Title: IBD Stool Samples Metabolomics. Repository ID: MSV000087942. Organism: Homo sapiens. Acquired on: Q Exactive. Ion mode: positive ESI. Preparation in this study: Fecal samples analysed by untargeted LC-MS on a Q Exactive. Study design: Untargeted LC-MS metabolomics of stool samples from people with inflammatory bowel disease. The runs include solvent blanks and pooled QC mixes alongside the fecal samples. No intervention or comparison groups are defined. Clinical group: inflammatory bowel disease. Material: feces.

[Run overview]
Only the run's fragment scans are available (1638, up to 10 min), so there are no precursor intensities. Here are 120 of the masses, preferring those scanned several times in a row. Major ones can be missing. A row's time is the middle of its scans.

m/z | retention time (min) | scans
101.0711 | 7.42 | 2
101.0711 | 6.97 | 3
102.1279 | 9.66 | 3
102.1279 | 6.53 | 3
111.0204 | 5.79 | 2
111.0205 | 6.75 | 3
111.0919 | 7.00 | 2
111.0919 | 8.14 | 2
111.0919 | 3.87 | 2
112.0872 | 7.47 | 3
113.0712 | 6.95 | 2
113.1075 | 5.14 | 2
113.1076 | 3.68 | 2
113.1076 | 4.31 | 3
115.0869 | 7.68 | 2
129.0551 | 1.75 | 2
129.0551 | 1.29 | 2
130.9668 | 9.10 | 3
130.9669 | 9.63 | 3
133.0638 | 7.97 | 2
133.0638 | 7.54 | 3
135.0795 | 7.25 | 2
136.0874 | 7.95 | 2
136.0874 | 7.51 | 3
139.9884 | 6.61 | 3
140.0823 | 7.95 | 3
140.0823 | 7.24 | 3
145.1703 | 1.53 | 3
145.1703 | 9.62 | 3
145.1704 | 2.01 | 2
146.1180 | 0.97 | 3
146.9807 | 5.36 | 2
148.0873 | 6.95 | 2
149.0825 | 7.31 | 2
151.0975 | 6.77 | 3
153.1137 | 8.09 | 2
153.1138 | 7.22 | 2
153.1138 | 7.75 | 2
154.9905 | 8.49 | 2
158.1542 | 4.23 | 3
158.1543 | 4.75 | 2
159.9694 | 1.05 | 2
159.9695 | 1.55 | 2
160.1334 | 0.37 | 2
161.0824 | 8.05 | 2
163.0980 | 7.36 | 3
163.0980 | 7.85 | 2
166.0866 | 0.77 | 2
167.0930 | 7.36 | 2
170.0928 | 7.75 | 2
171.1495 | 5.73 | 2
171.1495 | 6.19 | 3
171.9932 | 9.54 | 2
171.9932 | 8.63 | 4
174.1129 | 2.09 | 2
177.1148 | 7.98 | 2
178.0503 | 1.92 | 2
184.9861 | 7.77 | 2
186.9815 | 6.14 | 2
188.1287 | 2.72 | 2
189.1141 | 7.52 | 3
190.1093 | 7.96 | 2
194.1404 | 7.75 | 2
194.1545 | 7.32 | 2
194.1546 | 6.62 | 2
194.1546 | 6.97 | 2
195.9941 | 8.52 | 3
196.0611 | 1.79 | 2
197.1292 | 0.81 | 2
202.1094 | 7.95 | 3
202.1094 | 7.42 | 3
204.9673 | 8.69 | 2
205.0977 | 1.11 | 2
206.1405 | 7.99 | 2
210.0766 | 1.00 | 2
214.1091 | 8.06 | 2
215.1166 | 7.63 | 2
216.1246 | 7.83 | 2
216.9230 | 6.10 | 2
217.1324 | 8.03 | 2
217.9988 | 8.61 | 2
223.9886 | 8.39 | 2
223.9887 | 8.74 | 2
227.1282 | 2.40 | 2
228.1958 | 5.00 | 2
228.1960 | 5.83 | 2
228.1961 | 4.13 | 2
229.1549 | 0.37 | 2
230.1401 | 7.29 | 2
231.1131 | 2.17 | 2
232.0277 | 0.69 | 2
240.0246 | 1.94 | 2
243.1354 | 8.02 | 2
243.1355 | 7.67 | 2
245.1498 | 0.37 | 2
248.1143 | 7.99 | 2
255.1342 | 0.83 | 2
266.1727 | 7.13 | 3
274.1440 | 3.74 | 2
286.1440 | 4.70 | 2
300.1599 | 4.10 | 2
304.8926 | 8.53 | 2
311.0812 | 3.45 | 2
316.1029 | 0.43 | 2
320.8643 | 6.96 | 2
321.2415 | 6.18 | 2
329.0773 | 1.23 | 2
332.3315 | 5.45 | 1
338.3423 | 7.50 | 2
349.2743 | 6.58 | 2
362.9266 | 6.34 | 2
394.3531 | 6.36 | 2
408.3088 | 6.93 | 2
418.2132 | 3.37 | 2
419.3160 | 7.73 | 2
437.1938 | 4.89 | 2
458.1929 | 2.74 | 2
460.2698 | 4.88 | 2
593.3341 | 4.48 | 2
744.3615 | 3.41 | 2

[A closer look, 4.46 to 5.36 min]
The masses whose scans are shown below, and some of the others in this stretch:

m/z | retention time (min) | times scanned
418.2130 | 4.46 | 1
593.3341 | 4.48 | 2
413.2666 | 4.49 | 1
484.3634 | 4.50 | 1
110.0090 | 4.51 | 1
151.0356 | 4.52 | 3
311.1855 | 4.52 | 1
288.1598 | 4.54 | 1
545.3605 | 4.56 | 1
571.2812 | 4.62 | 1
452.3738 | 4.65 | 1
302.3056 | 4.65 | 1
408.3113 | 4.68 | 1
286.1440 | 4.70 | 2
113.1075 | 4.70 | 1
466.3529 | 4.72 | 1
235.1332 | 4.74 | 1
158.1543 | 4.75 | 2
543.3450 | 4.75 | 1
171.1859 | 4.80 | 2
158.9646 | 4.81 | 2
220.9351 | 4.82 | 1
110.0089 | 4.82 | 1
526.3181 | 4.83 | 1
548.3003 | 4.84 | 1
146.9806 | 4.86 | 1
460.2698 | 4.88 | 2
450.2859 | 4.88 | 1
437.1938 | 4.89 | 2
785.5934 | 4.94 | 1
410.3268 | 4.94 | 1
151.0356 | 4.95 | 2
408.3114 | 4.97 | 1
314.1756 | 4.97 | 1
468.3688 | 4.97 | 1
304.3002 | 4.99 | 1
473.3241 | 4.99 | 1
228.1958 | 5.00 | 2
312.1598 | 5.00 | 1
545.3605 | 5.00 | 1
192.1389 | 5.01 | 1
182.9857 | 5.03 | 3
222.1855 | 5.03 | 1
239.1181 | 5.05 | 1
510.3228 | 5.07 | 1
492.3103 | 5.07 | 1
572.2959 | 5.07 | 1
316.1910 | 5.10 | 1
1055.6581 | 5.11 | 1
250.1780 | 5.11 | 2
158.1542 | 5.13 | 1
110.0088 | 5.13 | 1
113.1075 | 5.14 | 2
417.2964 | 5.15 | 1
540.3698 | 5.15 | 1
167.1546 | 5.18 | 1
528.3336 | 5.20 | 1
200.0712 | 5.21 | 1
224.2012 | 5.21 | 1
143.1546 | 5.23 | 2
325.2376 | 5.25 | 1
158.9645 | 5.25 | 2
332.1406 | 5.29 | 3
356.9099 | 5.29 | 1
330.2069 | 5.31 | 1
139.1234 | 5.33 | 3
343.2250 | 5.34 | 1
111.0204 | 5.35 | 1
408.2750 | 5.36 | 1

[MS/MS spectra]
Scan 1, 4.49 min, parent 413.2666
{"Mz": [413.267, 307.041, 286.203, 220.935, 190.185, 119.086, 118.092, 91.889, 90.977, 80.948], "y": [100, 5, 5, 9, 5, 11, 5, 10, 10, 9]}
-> Ion formula probably C24H38NaO4+. A better scan would help confirm this.

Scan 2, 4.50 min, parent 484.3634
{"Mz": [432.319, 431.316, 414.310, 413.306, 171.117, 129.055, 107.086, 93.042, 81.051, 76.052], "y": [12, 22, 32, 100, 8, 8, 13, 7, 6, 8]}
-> Likely formula C27H46O6 ([M+NH4]+, ion C27H50NO6+). Class: Steroids and steroid derivatives.
Fragment ions: 107.086 C8H11+ | 129.055 C6H9O3+ | 171.117 C13H15+ | 413.306 C27H41O3+ | 431.316 C27H43O4+ (loss of 2 H2O + NH3)
Ranked candidates for C27H46O6 [M+NH4]+: CC(CCC(O)C(C)C(=O)O)C1CCC2C3C(O)CC4CC(O)CCC4(C)C3CC(O)C12C 0.29 | CC(CCCC(C)(O)C(=O)O)C1CCC2C3C(O)CC4CC(O)CCC4(C)C3CC(O)C12C 0.09 | CC(CC(O)CC(C)C1CCC2C3C(O)CC4CC(O)CCC4(C)C3CC(O)C12C)C(=O)O 0.08 | CC(CCCC(C)C1CCC2C3C(O)C(O)C4CC(O)CCC4(C)C3CC(O)C12C)C(=O)O 0.07 | CC(CCCC(CO)C(=O)O)C1CCC2C3C(O)CC4CC(O)CCC4(C)C3CC(O)C12C 0.05 | something else 0.42

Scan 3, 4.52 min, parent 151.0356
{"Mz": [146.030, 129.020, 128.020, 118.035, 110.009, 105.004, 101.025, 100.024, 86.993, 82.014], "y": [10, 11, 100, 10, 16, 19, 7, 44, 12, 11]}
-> Likely magnesium adduct ion: MgC5H7N2O2+.

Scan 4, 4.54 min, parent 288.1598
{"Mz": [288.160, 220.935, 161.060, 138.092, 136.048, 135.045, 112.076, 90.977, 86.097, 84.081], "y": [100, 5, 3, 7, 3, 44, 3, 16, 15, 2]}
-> [M+H]+ of Piperanine (C17H21NO3); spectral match. O=C(C=CCCc1ccc2c(c1)OCO2)N1CCCCC1. Class: Organoheterocyclic compounds > Benzodioxoles.
Fragment ions: 84.081 C5H10N+ tetrahydropyridinium (piperidine type) | 86.097 C5H12N+ from *N1CCCCC1 | 112.076 C6H10NO+ from *C(=O)N1CCCCC1 | 135.045 C8H7O2+ methylenedioxybenzyl or methoxybenzoyl | 138.092 C8H12NO+ from *C=CC(=O)N1CCCCC1 | 161.060 C10H9O2+ | 288.160 C17H22NO3+ precursor

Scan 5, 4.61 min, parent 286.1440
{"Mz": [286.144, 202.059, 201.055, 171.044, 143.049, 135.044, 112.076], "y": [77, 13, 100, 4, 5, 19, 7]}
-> Level 2: Piperine | C17H19NO3 | [M+H]+ | O=C(C=CC=Cc1ccc2c(c1)OCO2)N1CCCCC1. Belongs to Alkaloids and derivatives.
Fragment ions: 112.076 C6H10NO+ from *C(=O)N1CCCCC1 | 135.044 C8H7O2+ | 143.049 C10H7O+ | 171.044 C11H7O2+ | 201.055 C12H9O3+ from *C(=O)C=CC=Cc1ccc2c(c1)OCO2 | 286.144 C17H20NO3+ precursor

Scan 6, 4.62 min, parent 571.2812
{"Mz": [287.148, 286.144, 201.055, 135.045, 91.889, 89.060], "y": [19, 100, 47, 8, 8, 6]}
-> Appears at about the same time as scan 5, and the two masses fit one molecule, C17H19NO3, as [M+H]+ there and [2M+H]+ here. The ion is then C34H39N2O6+.
Fragment ions: 135.045 C8H7O2+ | 201.055 C12H9O3+ | 286.144 C17H20NO3+

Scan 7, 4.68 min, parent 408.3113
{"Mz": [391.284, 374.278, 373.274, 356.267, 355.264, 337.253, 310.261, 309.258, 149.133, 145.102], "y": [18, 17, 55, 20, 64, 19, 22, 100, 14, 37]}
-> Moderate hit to 12-Ketolithocholic acid, CC(CCC(=O)O)C1CCC2C3CCC4CC(O)CCC4(C)C3CC(=O)C12C; C24H38O4 as [M+NH4]+. The formula is firmer than the structure. Class: Lipids and lipid-like molecules > Steroids and steroid derivatives.
Fragment ions: 145.102 C11H13+ | 149.133 C11H17+ | 309.258 C23H33+ | 337.253 C24H33O+ | 355.264 C24H35O2+ (loss of 2 H2O + NH3) | 373.274 C24H37O3+ (loss of H2O + NH3) | 391.284 C24H39O4+ (loss of NH3)

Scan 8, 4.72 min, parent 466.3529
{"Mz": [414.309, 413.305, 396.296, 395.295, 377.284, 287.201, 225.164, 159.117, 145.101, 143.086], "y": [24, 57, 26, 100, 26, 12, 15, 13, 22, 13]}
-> Likely formula C27H44O5 ([M+NH4]+, ion C27H48NO5+). Class: Steroids and steroid derivatives.
Fragment ions: 143.086 C11H11+ | 145.101 C11H13+ | 159.117 C12H15+ | 225.164 C17H21+ | 377.284 C27H37O+ | 395.295 C27H39O2+ | 413.305 C27H41O3+ (loss of 2 H2O + NH3)
Ranked candidates for C27H44O5 [M+NH4]+: 3alpha,12alpha-Dihydroxy-7-oxo-5beta-cholestan-26-oic acid, CC(CCCC(C)C1CCC2C3C(=O)CC4CC(O)CCC4(C)C3CC(O)C12C)C(=O)O 0.15 | CC1(C)CCC(C(C)(O)C2CCC3(O)C4=CCC5CC(O)C(O)CC5(C)C4CCC23C)O1 0.04 | something else 0.81

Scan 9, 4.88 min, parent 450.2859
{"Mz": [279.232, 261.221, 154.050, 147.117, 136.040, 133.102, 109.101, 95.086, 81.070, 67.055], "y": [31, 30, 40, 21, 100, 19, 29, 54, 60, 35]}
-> Composition C25H40NO6+; not identified further.
Fragment ions: 67.055 C5H7+ | 81.070 C6H9+ | 95.086 C7H11+ | 109.101 C8H13+ | 133.102 C10H13+ | 136.040 C7H6NO2+ | 147.117 C11H15+ | 154.050 C7H8NO3+ | 261.221 C18H29O+ | 279.232 C18H31O2+

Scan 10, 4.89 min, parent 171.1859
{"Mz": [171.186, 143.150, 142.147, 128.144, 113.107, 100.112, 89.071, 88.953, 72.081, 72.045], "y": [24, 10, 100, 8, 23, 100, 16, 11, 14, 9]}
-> Likely formula C10H22N2 ([M+H]+, ion C10H23N2+).
Fragment ions: 72.081 C4H10N+ (loss of C6H13N) | 100.112 C6H14N+ (loss of C4H9N) | 113.107 C6H13N2+ (loss of C4H10) | 128.144 C8H18N+ (loss of C2H5N) | 171.186 C10H23N2+ precursor
Ranked candidates for C10H22N2 [M+H]+: N,N,N',N'-tetraethylethene-1,2-diamine, CCN(C=CN(CC)CC)CC 0.17 | something else 0.83

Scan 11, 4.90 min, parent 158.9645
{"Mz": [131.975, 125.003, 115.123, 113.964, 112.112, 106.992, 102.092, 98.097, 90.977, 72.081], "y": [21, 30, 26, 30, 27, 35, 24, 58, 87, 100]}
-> Reads as salt cluster ion. A better scan would help confirm this.

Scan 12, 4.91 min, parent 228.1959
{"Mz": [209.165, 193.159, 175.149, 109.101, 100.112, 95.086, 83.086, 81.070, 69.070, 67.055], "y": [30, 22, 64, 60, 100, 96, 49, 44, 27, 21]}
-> Composition C13H26NO2+; not identified further.
Fragment ions: 67.055 C5H7+ | 69.070 C5H9+ | 81.070 C6H9+ | 83.086 C6H11+ | 95.086 C7H11+ | 100.112 C6H14N+ | 109.101 C8H13+ | 175.149 C13H19+ (loss of 2 H2O + NH3) | 193.159 C13H21O+ (loss of H2O + NH3)

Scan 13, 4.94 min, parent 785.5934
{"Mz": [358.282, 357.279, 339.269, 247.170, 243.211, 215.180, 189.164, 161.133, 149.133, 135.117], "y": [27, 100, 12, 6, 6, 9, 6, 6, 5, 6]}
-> Composition C48H81O8+; not identified further. Class: Steroids and steroid derivatives.
Fragment ions: 135.117 C10H15+ | 149.133 C11H17+ | 161.133 C12H17+ | 189.164 C14H21+ | 215.180 C16H23+ | 243.211 C18H27+ | 247.170 C16H23O2+ | 339.269 C24H35O+ | 357.279 C24H37O2+

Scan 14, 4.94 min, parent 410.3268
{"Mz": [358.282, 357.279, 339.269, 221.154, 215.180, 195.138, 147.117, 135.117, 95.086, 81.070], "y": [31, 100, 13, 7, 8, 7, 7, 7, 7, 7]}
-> [M+NH4]+ of Deoxycholic acid (C24H40O4); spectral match. CC(CCC(=O)O)C1CCC2C3CCC4CC(O)CCC4(C)C3CC(O)C12C Ambiguous: ChenoDeoxyCholic acid (CC(CCC(=O)O)C1CCC2C3C(O)CC4CC(O)CCC4(C)C3CCC12C) fits too. Belongs to Steroids and steroid derivatives.
Fragment ions: 81.070 C6H9+ | 95.086 C7H11+ | 135.117 C10H15+ | 147.117 C11H15+ | 195.138 C12H19O2+ | 215.180 C16H23+ | 221.154 C14H21O2+ | 339.269 C24H35O+ | 357.279 C24H37O2+ (loss of 2 H2O + NH3)

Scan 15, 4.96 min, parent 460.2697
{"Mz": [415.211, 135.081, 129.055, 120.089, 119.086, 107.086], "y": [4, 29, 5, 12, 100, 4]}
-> Ion formula probably C26H38NO6+. A better scan would help confirm this.
Fragment ions: 107.086 C8H11+ | 119.086 C9H11+ | 129.055 C6H9O3+ | 135.081 C9H11O+ | 415.211 C24H31O6+ (loss of C2H7N)

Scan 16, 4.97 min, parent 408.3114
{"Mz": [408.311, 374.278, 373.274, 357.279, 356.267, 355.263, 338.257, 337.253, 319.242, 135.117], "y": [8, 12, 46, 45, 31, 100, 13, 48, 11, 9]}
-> Tentatively 7alpha-hydroxy-3-oxo-5beta-cholan-24-oate, CC(CCC(=O)O)C1CCC2C3C(O)CC4CC(=O)CCC4(C)C3CCC12C or a related isomer (C24H38O4, [M+NH4]+). Class: Steroids and steroid derivatives.
Fragment ions: 135.117 C10H15+ | 319.242 C24H31+ | 337.253 C24H33O+ | 355.263 C24H35O2+ (loss of 2 H2O + NH3) | 373.274 C24H37O3+ (loss of H2O + NH3) | 408.311 C24H42NO4+ precursor
Ranked candidates for C24H38O4 [M+NH4]+: 7alpha-hydroxy-3-oxo-5beta-cholan-24-oate, CC(CCC(=O)O)C1CCC2C3C(O)CC4CC(=O)CCC4(C)C3CCC12C 0.42 | 12alpha-hydroxy-3-oxo-5beta-cholan-24-oate, CC(CCC(=O)O)C1CCC2C3CCC4CC(=O)CCC4(C)C3CC(O)C12C 0.24 | 3beta-Hydroxy-11-oxo-5beta-cholan-24-oic Acid, CC(CCC(=O)O)C1CCC2C3CCC4CC(O)CCC4(C)C3C(=O)CC12C 0.06 | CC(CCC(=O)O)C1CCC2C3CC(=O)C4CC(O)CCC4(C)C3CCC12C 0.05 | something else 0.23

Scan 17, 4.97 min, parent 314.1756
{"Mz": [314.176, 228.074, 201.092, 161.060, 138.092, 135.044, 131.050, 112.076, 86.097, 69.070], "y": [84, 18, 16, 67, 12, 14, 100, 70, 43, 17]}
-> Composition C19H24NO3+; not identified further. Class: Benzodioxoles.
Fragment ions: 69.070 C5H9+ | 86.097 C5H12N+ | 112.076 C6H10NO+ | 131.050 C9H7O+ | 135.044 C8H7O2+ | 138.092 C8H12NO+ | 161.060 C10H9O2+ | 201.092 C13H13O2+ | 314.176 C19H24NO3+ precursor

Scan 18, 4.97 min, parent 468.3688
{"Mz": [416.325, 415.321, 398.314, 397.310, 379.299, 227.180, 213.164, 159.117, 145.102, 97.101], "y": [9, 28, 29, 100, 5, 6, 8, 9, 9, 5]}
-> C27H46O5, seen as [M+NH4]+. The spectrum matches trihydroxycholestanoic acid, CC(CCCC(C)C1CCC2C3C(O)CC4CC(O)CCC4(C)C3CC(O)C12C)C(=O)O (MSI level 2). Belongs to Steroids and steroid derivatives.
Fragment ions: 97.101 C7H13+ | 145.102 C11H13+ | 159.117 C12H15+ | 213.164 C16H21+ | 227.180 C17H23+ | 379.299 C27H39O+ | 397.310 C27H41O2+ | 415.321 C27H43O3+ (loss of 2 H2O + NH3)

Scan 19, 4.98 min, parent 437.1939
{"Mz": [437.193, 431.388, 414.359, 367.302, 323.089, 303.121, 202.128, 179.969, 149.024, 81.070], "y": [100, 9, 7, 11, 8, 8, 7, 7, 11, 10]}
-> Likely formula C24H30O6 ([M+Na]+, ion C24H30NaO6+).

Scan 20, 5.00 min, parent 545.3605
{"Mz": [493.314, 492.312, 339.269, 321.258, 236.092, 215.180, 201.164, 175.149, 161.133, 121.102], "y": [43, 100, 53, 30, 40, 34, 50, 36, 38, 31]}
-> Tentatively CC(CCC(=O)Nc1ccc(O)c(C(=O)O)c1)C1CCC2C3C(O)CC4CC(O)CCC4(C)C3CCC12C or a related isomer (C31H45NO6, [M+NH4]+). Class: Steroids and steroid derivatives.
Fragment ions: 121.102 C9H13+ | 161.133 C12H17+ | 175.149 C13H19+ | 201.164 C15H21+ | 215.180 C16H23+ | 236.092 C12H14NO4+ | 321.258 C24H33+ | 339.269 C24H35O+ | 492.312 C31H42NO4+ (loss of 2 H2O + NH3)
Ranked candidates for C31H45NO6 [M+NH4]+: CC(CCC(=O)Nc1ccc(O)c(C(=O)O)c1)C1CCC2C3C(O)CC4CC(O)CCC4(C)C3CCC12C 0.39 | something else 0.61

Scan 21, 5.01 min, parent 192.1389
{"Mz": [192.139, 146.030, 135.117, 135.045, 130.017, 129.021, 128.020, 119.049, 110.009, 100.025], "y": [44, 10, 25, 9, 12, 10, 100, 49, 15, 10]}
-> Ion formula probably C12H18NO+. Much of the strong signal is not assigned to this ion.

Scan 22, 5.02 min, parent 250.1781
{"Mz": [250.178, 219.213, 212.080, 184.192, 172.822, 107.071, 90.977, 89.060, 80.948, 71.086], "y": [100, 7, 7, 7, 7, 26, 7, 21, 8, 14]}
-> Composition C13H25NNaO2+; not identified further. This ion alone may not settle the call.
Fragment ions: 71.086 C5H11+ | 250.178 C13H25NNaO2+ precursor

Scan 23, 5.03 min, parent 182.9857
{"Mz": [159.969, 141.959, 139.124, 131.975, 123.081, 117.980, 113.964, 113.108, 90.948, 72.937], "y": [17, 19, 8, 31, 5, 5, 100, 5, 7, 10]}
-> Reads as inorganic or metal-containing ion.

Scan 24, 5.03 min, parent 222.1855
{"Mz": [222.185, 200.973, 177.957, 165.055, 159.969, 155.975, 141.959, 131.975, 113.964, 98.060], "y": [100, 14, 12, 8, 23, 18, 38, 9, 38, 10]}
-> Ion formula probably C14H24NO+. Much of the strong signal is not assigned to this ion.

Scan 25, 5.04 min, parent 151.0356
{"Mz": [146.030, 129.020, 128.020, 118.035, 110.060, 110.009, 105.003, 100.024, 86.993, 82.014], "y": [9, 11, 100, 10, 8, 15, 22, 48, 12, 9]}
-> Likely magnesium adduct ion: MgC5H7N2O2+.

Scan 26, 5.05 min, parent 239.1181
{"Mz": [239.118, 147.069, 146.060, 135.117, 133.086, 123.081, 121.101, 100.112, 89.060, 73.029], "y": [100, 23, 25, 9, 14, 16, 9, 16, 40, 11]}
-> Ion formula probably C15H15N2O+. A better scan would help confirm this.

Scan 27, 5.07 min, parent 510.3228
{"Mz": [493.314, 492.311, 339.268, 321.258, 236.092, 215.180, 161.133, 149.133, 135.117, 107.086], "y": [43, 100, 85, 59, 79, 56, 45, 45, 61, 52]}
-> Comes out with scan 20, and the two masses fit one molecule, C31H45NO6, as [M+NH4]+ there and [M+H-H2O]+ here. The ion is then C31H44NO5+.
Fragment ions: 107.086 C8H11+ | 135.117 C10H15+ | 149.133 C11H17+ | 161.133 C12H17+ | 215.180 C16H23+ | 236.092 C12H14NO4+ | 321.258 C24H33+ | 339.268 C24H35O+ | 492.311 C31H42NO4+ (loss of H2O)

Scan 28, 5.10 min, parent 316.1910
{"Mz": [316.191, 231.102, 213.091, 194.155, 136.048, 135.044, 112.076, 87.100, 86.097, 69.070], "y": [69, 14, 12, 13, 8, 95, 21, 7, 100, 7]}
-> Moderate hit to piperettine, O=C(CCCCC=Cc1ccc2c(c1)OCO2)N1CCCCC1; C19H25NO3 as [M+H]+. The formula is firmer than the structure. Compound class: Benzodioxoles.
Fragment ions: 86.097 C5H12N+ | 112.076 C6H10NO+ | 135.044 C8H7O2+ | 194.155 C12H20NO+ | 213.091 C14H13O2+ | 231.102 C14H15O3+ (loss of C5H11N) | 316.191 C19H26NO3+ precursor

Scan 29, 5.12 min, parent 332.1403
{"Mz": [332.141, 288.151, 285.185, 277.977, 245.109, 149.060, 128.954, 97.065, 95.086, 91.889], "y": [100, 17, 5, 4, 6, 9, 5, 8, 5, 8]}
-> Likely formula C17H18FN3O3 ([M+H]+, ion C17H19FN3O3+). Class: Quinolines and derivatives.
Fragment ions: 95.086 C7H11+ | 97.065 C6H9O+ | 149.060 C9H9O2+ | 245.109 C14H14FN2O+ (loss of C3H5NO2) | 288.151 C16H19FN3O+ (loss of CO2) | 332.141 C17H19FN3O3+ precursor

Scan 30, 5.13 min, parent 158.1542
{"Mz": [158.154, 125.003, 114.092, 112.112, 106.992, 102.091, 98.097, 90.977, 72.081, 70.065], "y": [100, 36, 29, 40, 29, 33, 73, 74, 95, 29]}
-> Likely formula C9H19NO ([M+H]+, ion C9H20NO+).
Fragment ions: 70.065 C4H8N+ (loss of C5H12O) | 72.081 C4H10N+ (loss of C5H10O) | 98.097 C6H12N+ (loss of C3H8O) | 102.091 C5H12NO+ (loss of C4H8) | 112.112 C7H14N+ (loss of C2H6O) | 114.092 C6H12NO+ (loss of C3H8) | 158.154 C9H20NO+ precursor
Ranked candidates for C9H19NO [M+H]+: N-(2-methylpropyl)pentanamide, CCCCC(=O)NCC(C)C 0.11 | 3-methyl-N-(2-methylpropyl)butanamide, CC(C)CNC(=O)CC(C)C 0.08 | N,N-dibutylformamide, CCCCN(C=O)CCCC 0.04 | something else 0.77

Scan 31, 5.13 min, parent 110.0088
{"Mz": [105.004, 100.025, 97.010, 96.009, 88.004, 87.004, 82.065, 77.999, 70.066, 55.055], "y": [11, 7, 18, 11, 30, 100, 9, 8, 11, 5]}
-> Likely magnesium adduct ion: MgC3H4NO2+.

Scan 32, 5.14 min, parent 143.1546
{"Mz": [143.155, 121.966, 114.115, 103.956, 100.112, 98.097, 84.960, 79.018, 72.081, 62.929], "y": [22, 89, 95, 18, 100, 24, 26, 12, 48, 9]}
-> Likely formula C8H18N2 ([M+H]+, ion C8H19N2+).
Fragment ions: 72.081 C4H10N+ (loss of C4H9N) | 98.097 C6H12N+ (loss of C2H7N) | 100.112 C6H14N+ (loss of C2H5N) | 143.155 C8H19N2+ precursor

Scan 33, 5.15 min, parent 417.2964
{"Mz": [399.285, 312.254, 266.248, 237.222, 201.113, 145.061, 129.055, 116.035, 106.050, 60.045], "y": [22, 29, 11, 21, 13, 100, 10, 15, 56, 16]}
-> Likely formula C21H40N2O6 ([M+H]+, ion C21H41N2O6+). Class: Carboxylic acids and derivatives.
Fragment ions: 60.045 C2H6NO+ | 106.050 C3H8NO3+ | 116.035 C4H6NO3+ | 129.055 C6H9O3+ | 145.061 C5H9N2O3+ | 201.113 C10H17O4+ | 237.222 C16H29O+ | 266.248 C17H32NO+ | 312.254 C18H34NO3+ | 399.285 C21H39N2O5+ (loss of H2O)
Ranked candidates for C21H40N2O6 [M+H]+: CCCCCCCCCCCCCC(O)CC(=O)NCC(=O)NC(CO)C(=O)O (in silico) 0.15 | CC(C)CCCCCCCCCCC(O)CC(=O)NCC(=O)NC(CO)C(=O)O (in silico) 0.06 | something else 0.79

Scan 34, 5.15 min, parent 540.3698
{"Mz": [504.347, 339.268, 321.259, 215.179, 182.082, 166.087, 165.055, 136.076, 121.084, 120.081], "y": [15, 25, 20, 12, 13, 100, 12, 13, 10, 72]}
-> Tentative: Phenylalanine conjugated chenodeoxycholic acid (C33H49NO5, [M+H]+), CC(CCC(=O)NC(Cc1ccccc1)C(=O)O)C1CCC2C3C(O)CC4CC(O)CCC4(C)C3CCC12C, or a close isomer. Could also be Phe-DCA (CC(CCC(=O)NC(Cc1ccccc1)C(=O)O)C1CCC2C3CCC4CC(O)CCC4(C)C3CC(O)C12C). Class: Steroids and steroid derivatives.
Fragment ions: 120.081 C8H10N+ | 136.076 C8H10NO+ | 165.055 C9H9O3+ | 166.087 C9H12NO2+ | 182.082 C9H12NO3+ | 215.179 C16H23+ | 321.259 C24H33+ | 339.268 C24H35O+

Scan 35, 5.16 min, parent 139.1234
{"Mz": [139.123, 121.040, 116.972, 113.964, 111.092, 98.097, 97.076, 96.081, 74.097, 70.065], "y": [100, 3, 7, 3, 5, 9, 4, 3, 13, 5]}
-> Ion formula probably C8H15N2+. This spectrum alone may not be enough to confirm it.
Fragment ions: 70.065 C4H8N+ (loss of C4H7N) | 74.097 C4H12N+ (loss of C4H3N) | 96.081 C6H10N+ (loss of C2H5N) | 97.076 C5H9N2+ (loss of C3H6) | 98.097 C6H12N+ (loss of C2H3N) | 111.092 C6H11N2+ (loss of C2H4) | 139.123 C8H15N2+ precursor

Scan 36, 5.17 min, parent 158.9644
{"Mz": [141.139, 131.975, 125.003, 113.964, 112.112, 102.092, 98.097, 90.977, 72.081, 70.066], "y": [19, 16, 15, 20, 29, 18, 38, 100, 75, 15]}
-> Unassigned.

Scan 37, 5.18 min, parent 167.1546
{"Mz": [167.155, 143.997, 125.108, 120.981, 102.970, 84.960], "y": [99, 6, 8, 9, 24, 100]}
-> Ion formula probably C10H19N2+. This spectrum alone may not be enough to confirm it. Much of the strong signal is not assigned to this ion.

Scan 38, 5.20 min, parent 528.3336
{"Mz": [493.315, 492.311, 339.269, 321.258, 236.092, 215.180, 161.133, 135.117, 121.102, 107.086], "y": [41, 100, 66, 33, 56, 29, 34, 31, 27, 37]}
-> Likely formula C31H45NO6 ([M+H]+, ion C31H46NO6+). Class: Steroids and steroid derivatives.
Fragment ions: 107.086 C8H11+ | 121.102 C9H13+ | 135.117 C10H15+ | 161.133 C12H17+ | 215.180 C16H23+ | 236.092 C12H14NO4+ | 321.258 C24H33+ | 339.269 C24H35O+ | 492.311 C31H42NO4+ (loss of 2 H2O)
Ranked candidates for C31H45NO6 [M+H]+: CC(CCC(=O)Nc1ccc(O)c(C(=O)O)c1)C1CCC2C3CCC4CC(O)CCC4(C)C3CC(O)C12C (in silico) 0.18 | CC(CCC(=O)Nc1ccc(O)c(C(=O)O)c1)C1CCC2C3C(O)CC4CC(O)CCC4(C)C3CCC12C 0.06 | something else 0.76

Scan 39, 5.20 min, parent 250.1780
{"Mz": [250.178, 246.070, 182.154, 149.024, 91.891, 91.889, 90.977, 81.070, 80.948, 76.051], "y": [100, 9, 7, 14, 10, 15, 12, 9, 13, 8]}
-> Composition C13H25NNaO2+; not identified further. This ion alone may not settle the call.

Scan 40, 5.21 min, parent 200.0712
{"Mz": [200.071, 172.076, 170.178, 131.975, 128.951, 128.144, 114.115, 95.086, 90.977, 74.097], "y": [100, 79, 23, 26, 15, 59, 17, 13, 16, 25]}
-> Ion formula probably C12H10NO2+. This spectrum alone may not be enough to confirm it. Much of the strong signal is not assigned to this ion.

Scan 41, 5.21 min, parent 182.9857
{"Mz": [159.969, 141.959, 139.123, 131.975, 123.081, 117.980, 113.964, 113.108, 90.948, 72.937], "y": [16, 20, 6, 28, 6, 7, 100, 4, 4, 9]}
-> Reads as inorganic or metal-containing ion.

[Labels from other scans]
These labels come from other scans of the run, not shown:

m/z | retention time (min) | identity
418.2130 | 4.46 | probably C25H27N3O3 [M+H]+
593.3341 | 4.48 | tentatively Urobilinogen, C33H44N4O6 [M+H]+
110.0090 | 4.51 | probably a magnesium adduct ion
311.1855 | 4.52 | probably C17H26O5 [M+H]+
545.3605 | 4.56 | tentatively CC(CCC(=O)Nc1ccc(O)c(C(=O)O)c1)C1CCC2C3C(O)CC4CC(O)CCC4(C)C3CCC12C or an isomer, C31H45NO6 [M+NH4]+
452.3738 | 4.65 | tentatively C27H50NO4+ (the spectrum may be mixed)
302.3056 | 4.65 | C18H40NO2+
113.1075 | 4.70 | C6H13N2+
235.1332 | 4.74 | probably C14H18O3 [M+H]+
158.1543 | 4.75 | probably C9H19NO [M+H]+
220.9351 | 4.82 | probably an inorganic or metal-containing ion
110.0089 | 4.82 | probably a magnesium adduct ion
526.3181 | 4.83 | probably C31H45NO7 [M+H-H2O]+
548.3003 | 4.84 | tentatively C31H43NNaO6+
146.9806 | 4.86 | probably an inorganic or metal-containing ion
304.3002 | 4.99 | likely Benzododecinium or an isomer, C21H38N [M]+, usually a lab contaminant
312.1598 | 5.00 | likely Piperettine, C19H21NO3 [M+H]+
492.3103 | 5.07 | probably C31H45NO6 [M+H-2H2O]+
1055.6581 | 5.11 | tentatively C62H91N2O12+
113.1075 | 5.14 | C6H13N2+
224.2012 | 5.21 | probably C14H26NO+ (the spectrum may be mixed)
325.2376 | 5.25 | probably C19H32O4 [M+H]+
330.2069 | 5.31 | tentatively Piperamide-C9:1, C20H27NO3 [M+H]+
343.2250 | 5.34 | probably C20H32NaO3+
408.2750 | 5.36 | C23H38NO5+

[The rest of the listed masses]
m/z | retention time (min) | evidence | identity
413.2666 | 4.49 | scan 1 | tentatively C24H38NaO4+
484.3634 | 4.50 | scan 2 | probably C27H46O6 [M+NH4]+
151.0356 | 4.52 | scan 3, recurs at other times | probably a magnesium adduct ion (perhaps background, or a peak's tail)
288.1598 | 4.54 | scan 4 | putatively Piperanine, C17H21NO3 [M+H]+
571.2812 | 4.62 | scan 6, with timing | probably [2M+H]+ of the molecule that gives 286.1440 (putatively Piperine)
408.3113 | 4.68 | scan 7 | tentatively 12-Ketolithocholic acid or an isomer, C24H38O4 [M+NH4]+
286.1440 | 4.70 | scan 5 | putatively Piperine, C17H19NO3 [M+H]+
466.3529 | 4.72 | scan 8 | probably C27H44O5 [M+NH4]+
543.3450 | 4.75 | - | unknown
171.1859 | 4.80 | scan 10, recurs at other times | probably C10H22N2 [M+H]+ (perhaps background, or a peak's tail)
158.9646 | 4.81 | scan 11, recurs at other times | probably a salt cluster ion (perhaps background, or a peak's tail)
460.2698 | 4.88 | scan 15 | tentatively C26H38NO6+
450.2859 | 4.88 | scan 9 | C25H40NO6+
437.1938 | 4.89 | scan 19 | probably C24H30O6 [M+Na]+
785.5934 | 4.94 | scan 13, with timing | probably [2M+H]+ of the molecule that gives 410.3268 (putatively Deoxycholic acid or an isomer)
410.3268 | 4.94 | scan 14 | putatively Deoxycholic acid or an isomer, C24H40O4 [M+NH4]+
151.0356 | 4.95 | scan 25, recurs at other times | probably a magnesium adduct ion (perhaps background, or a peak's tail)
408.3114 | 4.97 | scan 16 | tentatively 7alpha-hydroxy-3-oxo-5beta-cholan-24-oate or an isomer, C24H38O4 [M+NH4]+
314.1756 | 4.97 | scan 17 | C19H24NO3+
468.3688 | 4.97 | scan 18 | putatively trihydroxycholestanoic acid, C27H46O5 [M+NH4]+
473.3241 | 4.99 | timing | probably [M+Na]+ of the molecule that gives 468.3688 (putatively trihydroxycholestanoic acid)
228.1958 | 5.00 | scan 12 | C13H26NO2+
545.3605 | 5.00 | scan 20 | tentatively CC(CCC(=O)Nc1ccc(O)c(C(=O)O)c1)C1CCC2C3C(O)CC4CC(O)CCC4(C)C3CCC12C or an isomer, C31H45NO6 [M+NH4]+
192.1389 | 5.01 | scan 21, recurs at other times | tentatively C12H18NO+ (the spectrum may be mixed) (perhaps background, or a peak's tail)
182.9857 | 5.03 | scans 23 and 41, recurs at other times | probably an inorganic or metal-containing ion (perhaps background, or a peak's tail)
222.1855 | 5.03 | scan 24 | tentatively C14H24NO+ (the spectrum may be mixed)
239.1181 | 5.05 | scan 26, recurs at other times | tentatively C15H15N2O+ (perhaps background, or a peak's tail)
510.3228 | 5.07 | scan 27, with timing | probably [M+H-H2O]+ of the molecule that gives 545.3605 (C31H45NO6)
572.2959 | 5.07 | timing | probably [M+2Na-H]+ of the molecule that gives 545.3605 (C31H45NO6)
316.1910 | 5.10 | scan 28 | tentatively piperettine or an isomer, C19H25NO3 [M+H]+
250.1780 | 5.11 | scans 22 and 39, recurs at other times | probably C13H25NNaO2+ (perhaps background, or a peak's tail)
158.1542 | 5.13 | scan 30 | probably C9H19NO [M+H]+
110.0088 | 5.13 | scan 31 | probably a magnesium adduct ion
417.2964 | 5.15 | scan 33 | probably C21H40N2O6 [M+H]+
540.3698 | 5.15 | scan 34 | tentatively Phenylalanine conjugated chenodeoxycholic acid or an isomer, C33H49NO5 [M+H]+
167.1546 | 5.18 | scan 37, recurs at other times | tentatively C10H19N2+ (the spectrum may be mixed) (perhaps background, or a peak's tail)
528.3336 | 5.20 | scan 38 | probably C31H45NO6 [M+H]+
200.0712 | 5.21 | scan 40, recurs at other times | tentatively C12H10NO2+ (the spectrum may be mixed) (perhaps background, or a peak's tail)
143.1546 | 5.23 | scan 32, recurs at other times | probably C8H18N2 [M+H]+ (perhaps background, or a peak's tail)
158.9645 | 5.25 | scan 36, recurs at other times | unknown (perhaps background, or a peak's tail)
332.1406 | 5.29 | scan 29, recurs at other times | probably C17H18FN3O3 [M+H]+ (perhaps background, or a peak's tail)
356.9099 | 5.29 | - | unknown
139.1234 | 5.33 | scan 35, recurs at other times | tentatively C8H15N2+ (perhaps background, or a peak's tail)
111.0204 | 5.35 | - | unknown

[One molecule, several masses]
- At 4.70 min, 2 masses probably come from one molecule, putatively Piperine (C17H19NO3): 286.1440 [M+H]+ and 571.2812 [2M+H]+.
- At 4.94 min, 2 masses probably come from one molecule, putatively Deoxycholic acid or an isomer (C24H40O4): 410.3268 [M+NH4]+ and 785.5934 [2M+H]+.
- At 4.97 min, 2 masses probably come from one molecule, putatively trihydroxycholestanoic acid (C27H46O5): 468.3688 [M+NH4]+ and 473.3241 [M+Na]+.
- At 5.00 min, 3 masses probably come from one molecule, tentatively CC(CCC(=O)Nc1ccc(O)c(C(=O)O)c1)C1CCC2C3C(O)CC4CC(O)CCC4(C)C3CCC12C or an isomer (C31H45NO6): 545.3605 [M+NH4]+, 510.3228 [M+H-H2O]+ and 572.2959 [M+2Na-H]+.